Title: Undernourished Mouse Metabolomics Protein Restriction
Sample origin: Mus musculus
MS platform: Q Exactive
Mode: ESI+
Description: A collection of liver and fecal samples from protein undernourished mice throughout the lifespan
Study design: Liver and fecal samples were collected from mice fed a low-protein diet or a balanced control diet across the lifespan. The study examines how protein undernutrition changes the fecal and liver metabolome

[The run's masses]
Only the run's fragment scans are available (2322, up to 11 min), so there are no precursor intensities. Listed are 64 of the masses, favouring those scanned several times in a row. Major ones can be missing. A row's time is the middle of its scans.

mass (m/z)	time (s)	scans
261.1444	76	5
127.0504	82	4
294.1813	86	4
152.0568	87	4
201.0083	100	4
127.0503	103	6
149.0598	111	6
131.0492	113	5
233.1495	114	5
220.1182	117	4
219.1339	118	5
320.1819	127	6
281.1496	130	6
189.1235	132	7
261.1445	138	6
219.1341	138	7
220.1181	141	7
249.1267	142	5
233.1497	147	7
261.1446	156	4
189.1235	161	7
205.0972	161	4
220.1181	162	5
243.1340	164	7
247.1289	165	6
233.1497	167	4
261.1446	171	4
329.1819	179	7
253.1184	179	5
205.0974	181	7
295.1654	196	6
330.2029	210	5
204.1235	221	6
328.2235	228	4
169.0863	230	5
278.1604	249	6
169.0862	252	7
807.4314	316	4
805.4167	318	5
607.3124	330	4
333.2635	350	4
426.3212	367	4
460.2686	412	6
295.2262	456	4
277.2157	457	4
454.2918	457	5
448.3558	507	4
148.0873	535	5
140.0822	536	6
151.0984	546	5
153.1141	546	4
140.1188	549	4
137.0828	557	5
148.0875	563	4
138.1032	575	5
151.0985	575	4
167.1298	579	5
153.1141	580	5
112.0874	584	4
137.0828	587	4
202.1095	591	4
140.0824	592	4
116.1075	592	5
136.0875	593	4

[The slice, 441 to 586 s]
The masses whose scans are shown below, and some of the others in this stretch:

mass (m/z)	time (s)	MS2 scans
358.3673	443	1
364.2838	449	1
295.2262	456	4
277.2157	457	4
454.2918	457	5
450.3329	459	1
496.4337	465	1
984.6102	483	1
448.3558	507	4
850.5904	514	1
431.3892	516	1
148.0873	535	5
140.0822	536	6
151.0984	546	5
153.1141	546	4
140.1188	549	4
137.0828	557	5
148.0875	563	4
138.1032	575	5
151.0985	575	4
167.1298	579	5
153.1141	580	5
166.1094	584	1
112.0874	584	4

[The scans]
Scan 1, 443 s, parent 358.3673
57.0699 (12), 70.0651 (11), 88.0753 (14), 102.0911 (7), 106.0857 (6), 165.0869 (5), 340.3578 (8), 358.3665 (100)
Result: The ion is C22H48NO2+. (p = 1.00).
Peaks: 358.3665: precursor | 340.3578: C22H46NO+ (loss of H2O) | 57.0699: C4H9+

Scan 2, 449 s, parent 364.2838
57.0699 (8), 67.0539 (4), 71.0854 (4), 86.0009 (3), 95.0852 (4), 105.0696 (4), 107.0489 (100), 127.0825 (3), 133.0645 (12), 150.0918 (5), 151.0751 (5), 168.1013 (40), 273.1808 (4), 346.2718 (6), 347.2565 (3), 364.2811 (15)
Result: C22H38NO3+; most likely C22H37NO3 as [M+H]+. No structure assigned. (p = 0.97). Class: Benzene and substituted derivatives.
Peaks: 364.2811: precursor | 168.1013: C9H14NO2+ | 151.0751: C9H11O2+ | 150.0918: C9H12NO+ | 133.0645: C9H9O+ | 107.0489: C7H7O+ | 105.0696: C8H9+ | 71.0854: C5H11+ | 57.0699: C4H9+
Chance of each structure for C22H37NO3 [M+H]+: 0.23 CCCCCCCCCCCCC(=O)NC(CO)Cc1ccc(O)cc1 (in silico) | 0.77 none of these

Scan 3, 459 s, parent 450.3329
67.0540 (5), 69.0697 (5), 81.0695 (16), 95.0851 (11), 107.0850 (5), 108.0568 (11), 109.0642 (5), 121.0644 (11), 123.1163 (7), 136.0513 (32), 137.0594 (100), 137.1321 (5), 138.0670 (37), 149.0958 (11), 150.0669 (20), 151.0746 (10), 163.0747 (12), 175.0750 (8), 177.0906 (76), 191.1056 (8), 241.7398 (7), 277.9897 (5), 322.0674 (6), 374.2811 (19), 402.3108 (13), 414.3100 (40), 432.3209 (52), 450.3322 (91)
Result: C25H44N3O4+ fits the precursor's mass; [M+H]+ of C25H43N3O4. Structure not assigned.
Peaks: 450.3322: precursor | 432.3209: C25H42N3O3+ (loss of H2O) | 414.3100: C25H40N3O2+ (loss of 2 H2O) | 402.3108: C24H40N3O2+ (loss of CH4O2) | 191.1056: C12H15O2+ | 177.0906: C11H13O2+ | 175.0750: C11H11O2+ | 163.0747: C10H11O2+ | 151.0746: C9H11O2+ | 150.0669: C7H8N3O+ | 149.0958: C10H13O+ | 138.0670: C6H8N3O+ | 137.1321: C10H17+ | 137.0594: C8H9O2+ | 136.0513: C6H6N3O+ | 123.1163: C9H15+ | 121.0644: C8H9O+ | 109.0642: C7H9O+ | 108.0568: C7H8O+• | 107.0850: C8H11+ | 95.0851: C7H11+ | 81.0695: C6H9+ | 69.0697: C5H9+ | 67.0540: C5H7+

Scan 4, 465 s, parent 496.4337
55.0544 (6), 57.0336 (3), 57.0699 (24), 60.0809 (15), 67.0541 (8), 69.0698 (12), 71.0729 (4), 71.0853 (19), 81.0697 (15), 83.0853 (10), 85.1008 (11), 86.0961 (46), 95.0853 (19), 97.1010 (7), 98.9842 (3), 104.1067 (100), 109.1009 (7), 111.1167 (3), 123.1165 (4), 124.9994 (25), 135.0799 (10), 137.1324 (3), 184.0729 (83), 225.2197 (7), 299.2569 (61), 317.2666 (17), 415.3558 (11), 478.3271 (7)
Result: Fragments with one fitting formula: 109.1009 C8H13+, 104.1067 C5H14NO+, 97.1010 C7H13+, 95.0853 C7H11+, 86.0961 C5H12N+, 85.1008 C6H13+, 83.0853 C6H11+, 81.0697 C6H9+, 71.0853 C5H11+, 69.0698 C5H9+, 67.0541 C5H7+, 60.0809 C3H10N+, 57.0699 C4H9+, 55.0544 C4H7+. Possible markers: 104.1067 (choline).

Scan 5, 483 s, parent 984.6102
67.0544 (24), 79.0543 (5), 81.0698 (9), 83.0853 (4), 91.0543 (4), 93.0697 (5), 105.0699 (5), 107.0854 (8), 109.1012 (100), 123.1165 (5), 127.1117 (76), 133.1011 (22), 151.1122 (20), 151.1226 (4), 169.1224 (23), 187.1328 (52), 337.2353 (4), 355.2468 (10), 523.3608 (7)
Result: C48H90NO19+; most likely C48H86O19 as [M+NH4]+. No structure assigned. (p = 0.97). Class: Fatty Acyls.
Peaks: 355.2468: C20H35O5+ | 187.1328: C10H19O3+ | 169.1224: C10H17O2+ | 151.1122: C10H15O+ | 133.1011: C10H13+ | 127.1117: C8H15O+ | 123.1165: C9H15+ | 109.1012: C8H13+ | 107.0854: C8H11+ | 105.0699: C8H9+ | 93.0697: C7H9+ | 83.0853: C6H11+ | 81.0698: C6H9+ | 79.0543: C6H7+ | 67.0544: C5H7+
Chance of each structure for C48H86O19 [M+NH4]+: 0.17 Halymecin B, CCCCCC(O)CC(CC(=O)OC(CCCCC)CC(O)CC(=O)OC(CCCCC)CC(CC(=O)OC(CCCCC)CC(O)CC(=O)O)OC(C)=O)OC1OC(CO)C(O)C(O)C1O | 0.05 CCCCCC(CC(CC(=O)OC(CCCCC)CC(O)CC(=O)OC(CCCCC)CC(O)CC(=O)OC(CCCCC)CC(O)CC(=O)O)OC1OC(CO)C(O)C(O)C1O)OC(C)=O (in silico) | 0.78 none of these

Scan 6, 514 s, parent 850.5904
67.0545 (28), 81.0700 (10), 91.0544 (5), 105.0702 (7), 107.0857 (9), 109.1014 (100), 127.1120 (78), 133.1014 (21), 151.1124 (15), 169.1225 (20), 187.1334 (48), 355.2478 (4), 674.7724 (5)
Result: C44H84NO14+; most likely C44H80O14 as [M+NH4]+. No structure assigned. (p = 0.87).
Peaks: 187.1334: C10H19O3+ | 169.1225: C10H17O2+ | 151.1124: C10H15O+ | 133.1014: C10H13+ | 127.1120: C8H15O+ | 109.1014: C8H13+ | 107.0857: C8H11+ | 105.0702: C8H9+ | 91.0544: C7H7+ | 81.0700: C6H9+ | 67.0545: C5H7+
Chance of each structure for C44H80O14 [M+NH4]+: 0.15 CCCCCC(O)CC(O)CC(=O)OC(CCCCC)CC(O)CC(=O)OC(CCCCC)CC(O)CC(=O)OC(CCCCC)CC(CC(=O)OCC)OC(C)=O (in silico) | 0.85 none of these

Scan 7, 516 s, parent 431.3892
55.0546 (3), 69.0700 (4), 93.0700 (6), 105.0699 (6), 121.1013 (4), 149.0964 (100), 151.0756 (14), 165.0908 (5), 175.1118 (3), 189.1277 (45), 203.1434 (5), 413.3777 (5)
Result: The ion is C29H51O2+. (p = 1.00). Class: Prenol lipids.
Peaks: 413.3777: C29H49O+ (loss of H2O) | 203.1434: C14H19O+ | 189.1277: C13H17O+ | 165.0908: C10H13O2+ | 151.0756: C9H11O2+ | 149.0964: C10H13O+ | 121.1013: C9H13+ | 105.0699: C8H9+ | 93.0700: C7H9+ | 69.0700: C5H9+

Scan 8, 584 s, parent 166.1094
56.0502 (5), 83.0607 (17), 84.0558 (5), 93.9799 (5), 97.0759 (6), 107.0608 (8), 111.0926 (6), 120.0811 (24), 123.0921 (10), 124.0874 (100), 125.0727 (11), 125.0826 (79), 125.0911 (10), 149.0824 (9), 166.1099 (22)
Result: The ion is C7H12N5+. (p = 1.00).
Peaks: 166.1099: precursor | 149.0824: C7H9N4+ (loss of NH3) | 125.0826: C5H9N4+ (loss of C2H3N) | 124.0874: C6H10N3+ (loss of CH2N2) | 107.0608: C6H7N2+ (loss of CH5N3) | 97.0759: C5H9N2+ (loss of C2H3N3) | 84.0558: C3H6N3+ (loss of C4H6N2) | 83.0607: C4H7N2+ (loss of C3H5N3) | 56.0502: C3H6N+

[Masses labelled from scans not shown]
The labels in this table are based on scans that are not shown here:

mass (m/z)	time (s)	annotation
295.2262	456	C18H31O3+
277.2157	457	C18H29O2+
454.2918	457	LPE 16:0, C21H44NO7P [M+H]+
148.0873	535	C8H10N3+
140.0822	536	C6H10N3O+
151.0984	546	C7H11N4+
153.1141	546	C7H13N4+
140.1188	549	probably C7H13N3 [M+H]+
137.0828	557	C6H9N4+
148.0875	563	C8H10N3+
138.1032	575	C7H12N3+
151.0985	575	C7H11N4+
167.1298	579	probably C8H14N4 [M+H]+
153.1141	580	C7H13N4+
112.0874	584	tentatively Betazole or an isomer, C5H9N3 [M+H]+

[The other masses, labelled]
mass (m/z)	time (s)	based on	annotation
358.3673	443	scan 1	C22H48NO2+
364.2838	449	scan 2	probably C22H37NO3 [M+H]+
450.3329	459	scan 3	probably C25H43N3O4 [M+H]+
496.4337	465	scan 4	unknown
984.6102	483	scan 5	probably C48H86O19 [M+NH4]+
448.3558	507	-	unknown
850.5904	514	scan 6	probably C44H80O14 [M+NH4]+
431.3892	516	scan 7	C29H51O2+
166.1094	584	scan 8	C7H12N5+